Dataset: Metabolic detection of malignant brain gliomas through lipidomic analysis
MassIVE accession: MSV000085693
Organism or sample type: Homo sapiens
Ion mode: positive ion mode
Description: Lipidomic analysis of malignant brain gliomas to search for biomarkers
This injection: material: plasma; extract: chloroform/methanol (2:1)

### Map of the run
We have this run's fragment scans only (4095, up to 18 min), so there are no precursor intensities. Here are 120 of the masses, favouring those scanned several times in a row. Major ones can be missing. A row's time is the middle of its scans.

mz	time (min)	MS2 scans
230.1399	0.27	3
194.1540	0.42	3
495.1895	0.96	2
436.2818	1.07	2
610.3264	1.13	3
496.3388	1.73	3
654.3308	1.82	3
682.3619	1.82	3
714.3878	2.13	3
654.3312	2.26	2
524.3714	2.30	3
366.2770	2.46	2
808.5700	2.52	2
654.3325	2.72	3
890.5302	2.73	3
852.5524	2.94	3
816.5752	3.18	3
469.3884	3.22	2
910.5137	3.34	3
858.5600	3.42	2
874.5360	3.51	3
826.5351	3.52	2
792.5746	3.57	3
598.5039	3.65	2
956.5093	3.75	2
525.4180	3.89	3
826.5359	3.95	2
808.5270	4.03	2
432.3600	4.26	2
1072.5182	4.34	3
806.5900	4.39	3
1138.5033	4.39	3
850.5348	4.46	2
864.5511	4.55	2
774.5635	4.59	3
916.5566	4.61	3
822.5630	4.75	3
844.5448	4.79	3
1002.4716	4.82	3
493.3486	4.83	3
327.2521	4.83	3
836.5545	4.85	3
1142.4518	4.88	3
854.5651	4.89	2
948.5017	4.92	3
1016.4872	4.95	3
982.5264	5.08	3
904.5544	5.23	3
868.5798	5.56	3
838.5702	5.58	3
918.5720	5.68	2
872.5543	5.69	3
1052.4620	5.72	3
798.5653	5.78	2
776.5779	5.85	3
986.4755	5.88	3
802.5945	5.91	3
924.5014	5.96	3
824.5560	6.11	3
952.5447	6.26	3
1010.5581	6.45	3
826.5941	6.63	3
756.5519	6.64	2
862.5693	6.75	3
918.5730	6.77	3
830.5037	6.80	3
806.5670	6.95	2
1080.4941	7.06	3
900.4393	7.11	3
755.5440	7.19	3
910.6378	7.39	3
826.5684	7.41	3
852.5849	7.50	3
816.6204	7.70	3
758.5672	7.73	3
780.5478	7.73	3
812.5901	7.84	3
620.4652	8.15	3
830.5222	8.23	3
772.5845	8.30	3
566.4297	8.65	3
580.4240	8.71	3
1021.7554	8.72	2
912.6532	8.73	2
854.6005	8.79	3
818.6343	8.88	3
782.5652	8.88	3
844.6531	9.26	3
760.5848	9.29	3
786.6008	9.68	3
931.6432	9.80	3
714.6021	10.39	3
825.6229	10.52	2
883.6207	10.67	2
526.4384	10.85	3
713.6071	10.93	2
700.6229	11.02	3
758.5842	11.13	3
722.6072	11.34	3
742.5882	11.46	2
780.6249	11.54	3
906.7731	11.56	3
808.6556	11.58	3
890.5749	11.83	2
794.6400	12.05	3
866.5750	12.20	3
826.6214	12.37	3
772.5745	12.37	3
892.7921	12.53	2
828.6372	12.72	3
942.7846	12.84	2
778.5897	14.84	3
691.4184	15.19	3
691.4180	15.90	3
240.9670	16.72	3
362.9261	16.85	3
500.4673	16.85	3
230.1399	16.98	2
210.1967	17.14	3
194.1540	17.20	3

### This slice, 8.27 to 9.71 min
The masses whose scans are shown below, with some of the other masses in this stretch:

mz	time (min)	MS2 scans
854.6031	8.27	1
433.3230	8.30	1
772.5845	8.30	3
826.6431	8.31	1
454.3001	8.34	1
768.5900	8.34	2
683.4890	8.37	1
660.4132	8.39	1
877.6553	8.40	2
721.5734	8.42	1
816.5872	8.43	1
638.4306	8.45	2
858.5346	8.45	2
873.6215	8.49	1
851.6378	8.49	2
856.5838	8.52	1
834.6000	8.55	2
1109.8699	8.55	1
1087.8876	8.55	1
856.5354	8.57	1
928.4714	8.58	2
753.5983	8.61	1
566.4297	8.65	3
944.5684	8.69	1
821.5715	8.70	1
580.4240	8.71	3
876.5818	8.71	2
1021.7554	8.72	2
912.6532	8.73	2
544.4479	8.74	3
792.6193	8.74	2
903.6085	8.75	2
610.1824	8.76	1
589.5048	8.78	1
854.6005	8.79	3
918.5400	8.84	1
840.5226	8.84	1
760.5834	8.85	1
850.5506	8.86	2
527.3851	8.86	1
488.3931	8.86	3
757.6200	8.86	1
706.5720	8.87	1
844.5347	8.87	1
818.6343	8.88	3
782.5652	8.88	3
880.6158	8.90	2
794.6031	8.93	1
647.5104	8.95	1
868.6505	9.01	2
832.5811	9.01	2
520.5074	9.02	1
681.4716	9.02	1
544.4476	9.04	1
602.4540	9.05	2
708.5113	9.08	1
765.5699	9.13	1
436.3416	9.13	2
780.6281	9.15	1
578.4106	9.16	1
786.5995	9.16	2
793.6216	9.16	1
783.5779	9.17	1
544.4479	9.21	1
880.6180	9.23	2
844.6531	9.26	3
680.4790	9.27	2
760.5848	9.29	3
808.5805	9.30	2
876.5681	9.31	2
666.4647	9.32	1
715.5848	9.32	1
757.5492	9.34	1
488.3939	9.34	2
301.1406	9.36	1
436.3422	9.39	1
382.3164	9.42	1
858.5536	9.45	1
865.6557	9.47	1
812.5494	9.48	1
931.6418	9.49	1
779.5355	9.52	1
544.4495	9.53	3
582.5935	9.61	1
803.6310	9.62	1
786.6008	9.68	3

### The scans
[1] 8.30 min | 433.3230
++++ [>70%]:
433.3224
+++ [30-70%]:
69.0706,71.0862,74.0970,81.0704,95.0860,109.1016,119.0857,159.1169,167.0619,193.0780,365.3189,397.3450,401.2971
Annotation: Mass differences fit CH4O to 401.2971. Fragments with one fitting formula: 159.1169 C12H15+, 119.0857 C9H11+, 109.1016 C8H13+, 95.0860 C7H11+, 81.0704 C6H9+, 74.0970 C4H12N+, 71.0862 C5H11+, 69.0706 C5H9+. No confident formula. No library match.

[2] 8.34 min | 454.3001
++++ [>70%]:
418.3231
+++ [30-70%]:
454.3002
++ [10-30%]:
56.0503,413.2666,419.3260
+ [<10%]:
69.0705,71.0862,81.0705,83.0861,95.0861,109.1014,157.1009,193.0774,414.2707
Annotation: Tentative composition C27H46Cl2N+. Confidence 0.68.
Peak assignments: 454.3002 precursor; 418.3231 C27H45ClN+ (loss of HCl); 193.0774 C12H14Cl+; 157.1009 C12H13+; 109.1014 C8H13+; 95.0861 C7H11+; 83.0861 C6H11+; 81.0705 C6H9+; 71.0862 C5H11+; 69.0705 C5H9+; 56.0503 C3H6N+

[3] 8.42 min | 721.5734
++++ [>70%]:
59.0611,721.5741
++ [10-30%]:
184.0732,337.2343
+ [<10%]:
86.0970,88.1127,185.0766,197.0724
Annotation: Fragments with one fitting formula: 88.1127 C5H14N+, 59.0611 C2H7N2+. No confident formula. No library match.

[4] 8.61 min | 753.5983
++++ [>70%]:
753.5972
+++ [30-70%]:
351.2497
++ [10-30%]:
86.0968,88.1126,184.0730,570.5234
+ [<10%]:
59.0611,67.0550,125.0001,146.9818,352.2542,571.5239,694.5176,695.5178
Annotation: Fragments with one fitting formula: 88.1126 C5H14N+, 86.0968 C5H12N+, 59.0611 C2H7N2+. No confident formula. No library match.

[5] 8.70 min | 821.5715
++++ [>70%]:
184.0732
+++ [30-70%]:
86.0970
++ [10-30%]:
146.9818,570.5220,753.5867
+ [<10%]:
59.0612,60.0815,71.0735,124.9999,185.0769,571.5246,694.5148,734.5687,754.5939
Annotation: Fragments with one fitting formula: 86.0970 C5H12N+, 59.0612 C2H7N2+. No confident formula. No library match.

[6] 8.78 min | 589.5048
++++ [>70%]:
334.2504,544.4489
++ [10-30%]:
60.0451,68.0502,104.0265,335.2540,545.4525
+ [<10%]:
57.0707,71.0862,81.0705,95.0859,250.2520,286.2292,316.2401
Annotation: Tentative composition C37H66NO4+. What was isolated is the M+1 isotope of that ion. Confidence 0.67.

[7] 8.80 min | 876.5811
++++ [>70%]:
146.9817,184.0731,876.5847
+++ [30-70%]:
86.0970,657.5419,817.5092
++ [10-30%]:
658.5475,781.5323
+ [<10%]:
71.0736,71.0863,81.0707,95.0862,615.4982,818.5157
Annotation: Mass differences fit C3H9N to 817.5092. Fragments with one fitting formula: 95.0862 C7H11+, 86.0970 C5H12N+, 81.0707 C6H9+, 71.0863 C5H11+. No confident formula. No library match.

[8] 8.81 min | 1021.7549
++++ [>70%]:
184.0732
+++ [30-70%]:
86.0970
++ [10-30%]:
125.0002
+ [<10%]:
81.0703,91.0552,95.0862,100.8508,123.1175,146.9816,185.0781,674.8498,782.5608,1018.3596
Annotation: Fragments with one fitting formula: 123.1175 C9H15+, 95.0862 C7H11+, 91.0552 C7H7+, 86.0970 C5H12N+, 81.0703 C6H9+. No confident formula. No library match.

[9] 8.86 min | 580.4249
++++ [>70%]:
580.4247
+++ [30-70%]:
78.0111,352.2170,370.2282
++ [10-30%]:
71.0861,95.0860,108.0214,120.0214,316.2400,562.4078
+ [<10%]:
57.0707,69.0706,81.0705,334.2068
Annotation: Fragments with one fitting formula: 95.0860 C7H11+, 81.0705 C6H9+, 71.0861 C5H11+, 69.0706 C5H9+, 57.0707 C4H9+. No confident formula. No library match.

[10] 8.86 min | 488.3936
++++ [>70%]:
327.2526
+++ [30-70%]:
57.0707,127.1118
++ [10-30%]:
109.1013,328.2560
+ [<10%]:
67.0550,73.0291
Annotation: Tentative composition C27H54NO6+.
Peak assignments: 327.2526 C19H35O4+; 127.1118 C8H15O+; 109.1013 C8H13+; 67.0550 C5H7+; 57.0707 C4H9+

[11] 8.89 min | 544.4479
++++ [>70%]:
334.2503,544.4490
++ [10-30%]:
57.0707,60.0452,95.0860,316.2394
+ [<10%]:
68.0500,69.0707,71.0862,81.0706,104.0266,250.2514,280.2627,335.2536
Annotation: Tentative formulas, best first: C31H63NO4P+, score 0.74; C33H58N3O3+, score 0.23. The first would be C31H62NO4P as [M+H]+. Under C31H63NO4P+: assigned ions: 334.2503 C17H37NO3P+, 280.2627 C18H34NO+, 95.0860 C7H11+, 81.0706 C6H9+, 71.0862 C5H11+, 69.0707 C5H9+, 68.0500 C4H6N+, 60.0452 C2H6NO+, 57.0707 C4H9+. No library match.

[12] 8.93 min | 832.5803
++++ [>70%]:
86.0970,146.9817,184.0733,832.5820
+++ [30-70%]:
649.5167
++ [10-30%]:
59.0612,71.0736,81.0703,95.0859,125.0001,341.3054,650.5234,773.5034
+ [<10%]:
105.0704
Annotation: Tentative composition C46H84NNaO8P+. Confidence 0.57. Class: Glycerophospholipids.
Peak assignments: 832.5820 precursor; 650.5234 C37H74NNaO4P+; 341.3054 C21H41O3+; 146.9817 C2H5NaO4P+; 105.0704 C8H9+; 95.0859 C7H11+; 86.0970 C5H12N+; 81.0703 C6H9+

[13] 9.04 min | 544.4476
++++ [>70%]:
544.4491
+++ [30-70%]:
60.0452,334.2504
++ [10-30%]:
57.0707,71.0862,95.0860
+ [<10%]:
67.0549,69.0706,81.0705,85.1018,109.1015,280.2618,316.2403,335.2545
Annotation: Fragments with one fitting formula: 109.1015 C8H13+, 95.0860 C7H11+, 85.1018 C6H13+, 81.0705 C6H9+, 71.0862 C5H11+, 69.0706 C5H9+, 67.0549 C5H7+, 60.0452 C2H6NO+, 57.0707 C4H9+. Tentative formulas, best first: C31H63NO4P+, score 0.23. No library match.

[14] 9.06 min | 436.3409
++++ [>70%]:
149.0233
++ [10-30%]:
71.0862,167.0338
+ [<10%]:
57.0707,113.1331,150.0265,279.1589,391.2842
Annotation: Ion C26H46NO4+, likely [M+NH4]+ of C26H42O4; structure open. Confidence 0.93.
Ranked candidates for C26H42O4 [M+NH4]+: Dinonyl phthalate, CCCCCCCCCOC(=O)c1ccccc1C(=O)OCCCCCCCCC: 0.11; Octyl decyl phthalate, CCCCCCCCCCOC(=O)c1ccccc1C(=O)OCCCCCCCC: 0.05; 1-O-heptyl 2-O-undecyl benzene-1,2-dicarboxylate, CCCCCCCCCCCOC(=O)c1ccccc1C(=O)OCCCCCCC: 0.04; bis(2-ethylheptyl) benzene-1,2-dicarboxylate, CCCCCC(CC)COC(=O)c1ccccc1C(=O)OCC(CC)CCCCC: 0.03; none of these: 0.77
Peak assignments: 279.1589 C16H23O4+; 167.0338 C8H7O4+; 149.0233 C8H5O3+; 71.0862 C5H11+; 57.0707 C4H9+

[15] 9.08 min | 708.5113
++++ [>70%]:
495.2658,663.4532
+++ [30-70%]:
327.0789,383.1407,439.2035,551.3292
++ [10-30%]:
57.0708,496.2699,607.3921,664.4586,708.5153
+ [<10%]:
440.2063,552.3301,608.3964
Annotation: Mass differences fit C2H7N to 663.4532. Fragments with one fitting formula: 57.0708 C4H9+. No confident formula. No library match.

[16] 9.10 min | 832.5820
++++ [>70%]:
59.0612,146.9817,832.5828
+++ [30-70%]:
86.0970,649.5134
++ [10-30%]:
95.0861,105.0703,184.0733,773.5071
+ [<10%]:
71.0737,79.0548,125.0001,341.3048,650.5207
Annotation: Tentative composition C46H84NNaO8P+. Confidence 0.72. Class: Glycerophospholipids.
Peak assignments: 832.5828 precursor; 773.5071 C43H75NaO8P+ (loss of C3H9N); 341.3048 C21H41O3+; 146.9817 C2H5NaO4P+; 105.0703 C8H9+; 95.0861 C7H11+; 86.0970 C5H12N+; 79.0548 C6H7+

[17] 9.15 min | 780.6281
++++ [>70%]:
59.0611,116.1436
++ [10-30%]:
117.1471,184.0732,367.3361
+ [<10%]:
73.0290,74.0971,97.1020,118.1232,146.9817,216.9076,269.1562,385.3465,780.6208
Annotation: Fragments with one fitting formula: 118.1232 C6H16NO+, 116.1436 C7H18N+, 97.1020 C7H13+, 74.0971 C4H12N+, 73.0290 C3H5O2+, 59.0611 C2H7N2+. No confident formula. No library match.

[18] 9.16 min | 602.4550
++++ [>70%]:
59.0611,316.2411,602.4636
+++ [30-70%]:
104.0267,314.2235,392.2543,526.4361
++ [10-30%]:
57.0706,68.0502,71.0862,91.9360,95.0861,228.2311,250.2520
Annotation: Fragments with one fitting formula: 95.0861 C7H11+, 71.0862 C5H11+, 68.0502 C4H6N+, 59.0611 C2H7N2+, 57.0706 C4H9+. No confident formula. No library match.

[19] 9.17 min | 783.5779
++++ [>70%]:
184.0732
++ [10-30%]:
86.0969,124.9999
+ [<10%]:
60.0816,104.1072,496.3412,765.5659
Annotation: Likely the lipid SM 37:1;O2 (C42H85N2O6P, [M+K]+). Another ion of the same compound would help confirm this. Confidence 0.71.
Peak assignments: 765.5659 C42H83KN2O5P+ (loss of H2O); 86.0969 C5H12N+; 60.0816 C3H10N+

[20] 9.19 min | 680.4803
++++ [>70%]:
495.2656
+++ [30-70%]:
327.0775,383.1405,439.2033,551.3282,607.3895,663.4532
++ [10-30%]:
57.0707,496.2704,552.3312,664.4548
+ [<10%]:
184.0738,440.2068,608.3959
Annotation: [M+NH4]+ of C42H63O4P, probably Tris(2,4-di-tert-butylphenyl)phosphate, CC(C)(C)c1ccc(OP(=O)(Oc2ccc(C(C)(C)C)cc2C(C)(C)C)Oc2ccc(C(C)(C)C)cc2C(C)(C)C)c(C(C)(C)C)c1. Confidence 0.85. Class: Organic phosphoric acids and derivatives.
Ranked candidates for C42H63O4P [M+NH4]+: Tris(2,4-di-tert-butylphenyl)phosphate, CC(C)(C)c1ccc(OP(=O)(Oc2ccc(C(C)(C)C)cc2C(C)(C)C)Oc2ccc(C(C)(C)C)cc2C(C)(C)C)c(C(C)(C)C)c1: 0.85; none of these: 0.15
Peak assignments: 663.4532 C42H64O4P+ (loss of NH3); 607.3895 C38H56O4P+ (loss of C4H11N); 551.3282 C34H48O4P+; 495.2656 C30H40O4P+; 439.2033 C26H32O4P+; 383.1405 C22H24O4P+; 327.0775 C18H16O4P+; 57.0707 C4H9+ from *C(C)(C)C

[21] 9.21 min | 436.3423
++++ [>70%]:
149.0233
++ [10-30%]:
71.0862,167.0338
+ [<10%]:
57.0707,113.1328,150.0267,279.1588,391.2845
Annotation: Ion C26H46NO4+, likely [M+NH4]+ of C26H42O4; structure open. Confidence 0.93.
Ranked candidates for C26H42O4 [M+NH4]+: Dinonyl phthalate, CCCCCCCCCOC(=O)c1ccccc1C(=O)OCCCCCCCCC: 0.11; Octyl decyl phthalate, CCCCCCCCCCOC(=O)c1ccccc1C(=O)OCCCCCCCC: 0.05; 1-O-heptyl 2-O-undecyl benzene-1,2-dicarboxylate, CCCCCCCCCCCOC(=O)c1ccccc1C(=O)OCCCCCCC: 0.04; bis(2-ethylheptyl) benzene-1,2-dicarboxylate, CCCCCC(CC)COC(=O)c1ccccc1C(=O)OCC(CC)CCCCC: 0.03; none of these: 0.77
Peak assignments: 279.1588 C16H23O4+; 167.0338 C8H7O4+; 149.0233 C8H5O3+; 71.0862 C5H11+; 57.0707 C4H9+

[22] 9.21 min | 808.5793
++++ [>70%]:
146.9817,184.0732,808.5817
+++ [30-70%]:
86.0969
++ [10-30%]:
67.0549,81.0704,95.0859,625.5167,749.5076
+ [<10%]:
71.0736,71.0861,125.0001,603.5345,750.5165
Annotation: Tentative composition C44H84NNaO8P+. Confidence 0.52.
Peak assignments: 808.5817 precursor; 749.5076 C41H75NaO8P+ (loss of C3H9N); 146.9817 C2H5NaO4P+; 95.0859 C7H11+; 86.0969 C5H12N+; 81.0704 C6H9+; 71.0861 C5H11+; 67.0549 C5H7+

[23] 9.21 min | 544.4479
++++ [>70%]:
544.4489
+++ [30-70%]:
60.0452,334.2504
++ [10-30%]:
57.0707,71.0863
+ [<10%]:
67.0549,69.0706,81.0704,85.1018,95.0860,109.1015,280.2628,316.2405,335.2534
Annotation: Tentative formulas, best first: C31H63NO4P+, score 0.79. The first would be C31H62NO4P as [M+H]+. Under C31H63NO4P+: fragment formulas: 334.2504 C17H37NO3P+, 280.2628 C18H34NO+, 109.1015 C8H13+, 95.0860 C7H11+, 85.1018 C6H13+, 81.0704 C6H9+, 71.0863 C5H11+, 69.0706 C5H9+, 67.0549 C5H7+, 60.0452 C2H6NO+, 57.0707 C4H9+. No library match.

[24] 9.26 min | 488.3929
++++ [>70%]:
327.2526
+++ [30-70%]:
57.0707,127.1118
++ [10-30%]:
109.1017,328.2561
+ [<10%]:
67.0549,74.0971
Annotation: Tentative composition C27H54NO6+.
Peak assignments: 327.2526 C19H35O4+; 127.1118 C8H15O+; 109.1017 C8H13+; 67.0549 C5H7+; 57.0707 C4H9+

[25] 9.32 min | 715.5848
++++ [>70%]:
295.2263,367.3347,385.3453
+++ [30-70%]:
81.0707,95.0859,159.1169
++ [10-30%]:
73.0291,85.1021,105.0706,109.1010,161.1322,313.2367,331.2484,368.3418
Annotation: Tentative composition C45H79O6+. Confidence 0.53.
Peak assignments: 385.3453 C27H45O+; 367.3347 C27H43+; 331.2484 C18H35O5+; 313.2367 C18H33O4+; 295.2263 C18H31O3+; 161.1322 C12H17+; 159.1169 C12H15+; 109.1010 C8H13+; 105.0706 C8H9+; 95.0859 C7H11+; 85.1021 C6H13+; 81.0707 C6H9+; 73.0291 C3H5O2+

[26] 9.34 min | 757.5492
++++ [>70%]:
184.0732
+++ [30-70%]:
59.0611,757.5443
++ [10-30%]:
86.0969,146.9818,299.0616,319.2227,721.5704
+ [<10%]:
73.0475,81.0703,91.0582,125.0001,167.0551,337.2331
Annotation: Ion C41H78N2O8P+, likely [M+NH4]+ of C41H74NO8P; structure open. Confidence 0.71.
Peak assignments: 757.5443 precursor; 319.2227 C15H31N2O5+; 125.0001 C2H6O4P+; 86.0969 C5H12N+; 59.0611 C2H7N2+

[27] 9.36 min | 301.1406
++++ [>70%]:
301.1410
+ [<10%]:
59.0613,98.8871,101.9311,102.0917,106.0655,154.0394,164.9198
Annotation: Tentative formulas, best first: C14H17N6O2+, score 0.59. The first would be C14H16N6O2 as [M+H]+. Under C14H17N6O2+: assigned ions: 106.0655 C7H8N+, 102.0917 C5H12NO+, 59.0613 C2H7N2+. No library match.

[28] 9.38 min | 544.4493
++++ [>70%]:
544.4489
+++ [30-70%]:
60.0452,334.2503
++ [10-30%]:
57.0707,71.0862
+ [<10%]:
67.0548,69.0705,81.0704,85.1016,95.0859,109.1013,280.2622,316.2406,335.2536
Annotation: Tentative formulas, best first: C31H63NO4P+, score 0.75. The first would be C31H62NO4P as [M+H]+. Under C31H63NO4P+: fragments: 334.2503 C17H37NO3P+, 109.1013 C8H13+, 95.0859 C7H11+, 85.1016 C6H13+, 81.0704 C6H9+, 71.0862 C5H11+, 69.0705 C5H9+, 67.0548 C5H7+, 60.0452 C2H6NO+, 57.0707 C4H9+. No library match.

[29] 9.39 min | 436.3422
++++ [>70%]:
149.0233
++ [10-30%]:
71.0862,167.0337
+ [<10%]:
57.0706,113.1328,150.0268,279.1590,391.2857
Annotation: Ion C26H46NO4+, likely [M+NH4]+ of C26H42O4; structure open. Confidence 0.93.
Ranked candidates for C26H42O4 [M+NH4]+: Dinonyl phthalate, CCCCCCCCCOC(=O)c1ccccc1C(=O)OCCCCCCCCC: 0.11; Octyl decyl phthalate, CCCCCCCCCCOC(=O)c1ccccc1C(=O)OCCCCCCCC: 0.05; 1-O-heptyl 2-O-undecyl benzene-1,2-dicarboxylate, CCCCCCCCCCCOC(=O)c1ccccc1C(=O)OCCCCCCC: 0.04; bis(2-ethylheptyl) benzene-1,2-dicarboxylate, CCCCCC(CC)COC(=O)c1ccccc1C(=O)OCC(CC)CCCCC: 0.03; none of these: 0.77
Peak assignments: 279.1590 C16H23O4+; 167.0337 C8H7O4+; 149.0233 C8H5O3+; 71.0862 C5H11+; 57.0706 C4H9+

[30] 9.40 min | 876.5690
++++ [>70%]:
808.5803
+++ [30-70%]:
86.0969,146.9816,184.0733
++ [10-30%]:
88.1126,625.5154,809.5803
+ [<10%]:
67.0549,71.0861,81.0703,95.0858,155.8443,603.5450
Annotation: Fragments with one fitting formula: 95.0858 C7H11+, 88.1126 C5H14N+, 86.0969 C5H12N+, 81.0703 C6H9+. No confident formula. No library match.

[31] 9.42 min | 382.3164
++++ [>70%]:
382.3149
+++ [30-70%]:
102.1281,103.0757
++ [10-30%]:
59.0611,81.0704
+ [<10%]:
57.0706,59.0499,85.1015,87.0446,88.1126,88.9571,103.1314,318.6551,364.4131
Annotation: Fragments with one fitting formula: 102.1281 C6H16N+, 88.1126 C5H14N+, 87.0446 C4H7O2+, 85.1015 C6H13+, 81.0704 C6H9+, 59.0611 C2H7N2+, 59.0499 C3H7O+, 57.0706 C4H9+. Tentative formulas, best first: C20H40N5O2+, score 0.38. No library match.

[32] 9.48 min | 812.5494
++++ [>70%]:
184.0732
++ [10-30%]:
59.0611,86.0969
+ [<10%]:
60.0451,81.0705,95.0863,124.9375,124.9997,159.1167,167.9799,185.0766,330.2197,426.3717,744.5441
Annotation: Fragments with one fitting formula: 95.0863 C7H11+, 86.0969 C5H12N+, 81.0705 C6H9+, 60.0451 C2H6NO+, 59.0611 C2H7N2+. No confident formula. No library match.

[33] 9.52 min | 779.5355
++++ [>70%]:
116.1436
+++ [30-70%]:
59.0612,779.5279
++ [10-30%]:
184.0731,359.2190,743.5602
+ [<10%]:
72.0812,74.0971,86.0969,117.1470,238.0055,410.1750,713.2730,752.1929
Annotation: Mass differences fit HCl to 743.5602. Fragments with one fitting formula: 116.1436 C7H18N+, 59.0612 C2H7N2+. No confident formula. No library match.

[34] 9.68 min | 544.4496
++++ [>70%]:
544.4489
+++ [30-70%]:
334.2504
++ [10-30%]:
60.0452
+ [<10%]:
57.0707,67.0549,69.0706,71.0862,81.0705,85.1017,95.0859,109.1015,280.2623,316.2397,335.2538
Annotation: Tentative formulas, best first: C31H63NO4P+, score 0.79. The first would be C31H62NO4P as [M+H]+. Under C31H63NO4P+: assigned product ions: 334.2504 C17H37NO3P+, 109.1015 C8H13+, 95.0859 C7H11+, 85.1017 C6H13+, 81.0705 C6H9+, 71.0862 C5H11+, 69.0706 C5H9+, 67.0549 C5H7+, 60.0452 C2H6NO+, 57.0707 C4H9+. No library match.

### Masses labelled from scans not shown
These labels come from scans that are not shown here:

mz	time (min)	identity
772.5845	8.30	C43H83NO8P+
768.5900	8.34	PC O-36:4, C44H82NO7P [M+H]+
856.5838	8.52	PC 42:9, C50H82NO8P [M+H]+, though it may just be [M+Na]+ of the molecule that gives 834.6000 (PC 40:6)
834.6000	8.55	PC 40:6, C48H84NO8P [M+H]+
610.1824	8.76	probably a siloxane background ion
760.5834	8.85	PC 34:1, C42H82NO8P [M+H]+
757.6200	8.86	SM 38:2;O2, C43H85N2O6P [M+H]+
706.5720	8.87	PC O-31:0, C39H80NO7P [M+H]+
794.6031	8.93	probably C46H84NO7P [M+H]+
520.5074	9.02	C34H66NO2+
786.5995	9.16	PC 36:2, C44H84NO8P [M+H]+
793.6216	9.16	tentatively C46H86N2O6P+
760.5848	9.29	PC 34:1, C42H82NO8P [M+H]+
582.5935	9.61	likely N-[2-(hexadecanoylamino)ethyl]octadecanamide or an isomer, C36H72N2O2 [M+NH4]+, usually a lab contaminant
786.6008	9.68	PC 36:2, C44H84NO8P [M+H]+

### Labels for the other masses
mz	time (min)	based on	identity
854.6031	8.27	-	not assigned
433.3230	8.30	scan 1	not assigned
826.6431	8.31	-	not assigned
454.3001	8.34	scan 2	tentatively C27H46Cl2N+
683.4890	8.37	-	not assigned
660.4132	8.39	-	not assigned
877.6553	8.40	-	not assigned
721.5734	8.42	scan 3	not assigned
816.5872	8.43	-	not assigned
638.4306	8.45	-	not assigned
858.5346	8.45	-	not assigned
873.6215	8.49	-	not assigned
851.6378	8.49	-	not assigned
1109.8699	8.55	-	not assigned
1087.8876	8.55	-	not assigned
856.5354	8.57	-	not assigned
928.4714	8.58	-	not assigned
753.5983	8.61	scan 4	not assigned
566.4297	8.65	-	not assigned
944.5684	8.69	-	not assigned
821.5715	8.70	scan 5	not assigned
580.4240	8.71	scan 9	not assigned
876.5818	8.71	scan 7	not assigned
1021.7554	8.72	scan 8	not assigned
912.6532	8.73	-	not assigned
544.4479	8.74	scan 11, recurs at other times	not assigned (perhaps background, or a peak's tail)
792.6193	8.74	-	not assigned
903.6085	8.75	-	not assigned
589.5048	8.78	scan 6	perhaps an isotope peak of C37H66NO4+
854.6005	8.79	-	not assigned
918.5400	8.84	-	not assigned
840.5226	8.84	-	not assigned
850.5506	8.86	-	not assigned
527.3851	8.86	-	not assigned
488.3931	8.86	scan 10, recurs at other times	tentatively C27H54NO6+ (perhaps background, or a peak's tail)
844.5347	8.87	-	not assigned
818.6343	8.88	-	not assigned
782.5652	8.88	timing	probably [M+Na]+ of the molecule that gives 760.5834 (PC 34:1)
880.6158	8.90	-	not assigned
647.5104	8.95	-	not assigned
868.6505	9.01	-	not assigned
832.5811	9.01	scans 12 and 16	tentatively C46H84NNaO8P+
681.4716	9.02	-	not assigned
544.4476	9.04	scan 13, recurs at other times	not assigned (perhaps background, or a peak's tail)
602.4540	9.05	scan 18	not assigned
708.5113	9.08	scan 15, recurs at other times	not assigned (perhaps background, or a peak's tail)
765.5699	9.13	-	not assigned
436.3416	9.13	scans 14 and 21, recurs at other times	probably C26H42O4 [M+NH4]+ (perhaps background, or a peak's tail)
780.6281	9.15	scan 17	not assigned
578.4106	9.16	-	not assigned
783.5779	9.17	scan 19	likely SM 37:1;O2, C42H85N2O6P [M+K]+
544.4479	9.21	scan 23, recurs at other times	not assigned (perhaps background, or a peak's tail)
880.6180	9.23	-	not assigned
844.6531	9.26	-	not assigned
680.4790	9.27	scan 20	likely Tris(2,4-di-tert-butylphenyl)phosphate, C42H63O4P [M+NH4]+, usually a lab contaminant
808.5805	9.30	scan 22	tentatively C44H84NNaO8P+
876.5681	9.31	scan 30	not assigned
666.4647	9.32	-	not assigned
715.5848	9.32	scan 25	tentatively C45H79O6+
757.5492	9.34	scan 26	probably C41H74NO8P [M+NH4]+
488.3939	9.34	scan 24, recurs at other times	tentatively C27H54NO6+ (perhaps background, or a peak's tail)
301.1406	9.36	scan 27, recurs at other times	not assigned (perhaps background, or a peak's tail)
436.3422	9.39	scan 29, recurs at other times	probably C26H42O4 [M+NH4]+ (perhaps background, or a peak's tail)
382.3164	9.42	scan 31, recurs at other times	not assigned (perhaps background, or a peak's tail)
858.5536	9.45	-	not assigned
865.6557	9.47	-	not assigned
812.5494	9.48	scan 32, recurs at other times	not assigned (perhaps background, or a peak's tail)
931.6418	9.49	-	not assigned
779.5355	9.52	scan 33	not assigned
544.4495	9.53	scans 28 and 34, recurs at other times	not assigned (perhaps background, or a peak's tail)
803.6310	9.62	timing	probably [M+NH4]+ of the molecule that gives 786.6008 (PC 36:2)

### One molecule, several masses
- At 8.85 min, 2 masses probably come from one molecule, PC 34:1 (C42H82NO8P): 760.5834 [M+H]+ and 782.5652 [M+Na]+.
- At 9.68 min, 2 masses probably come from one molecule, PC 36:2 (C44H84NO8P): 786.6008 [M+H]+ and 803.6310 [M+NH4]+.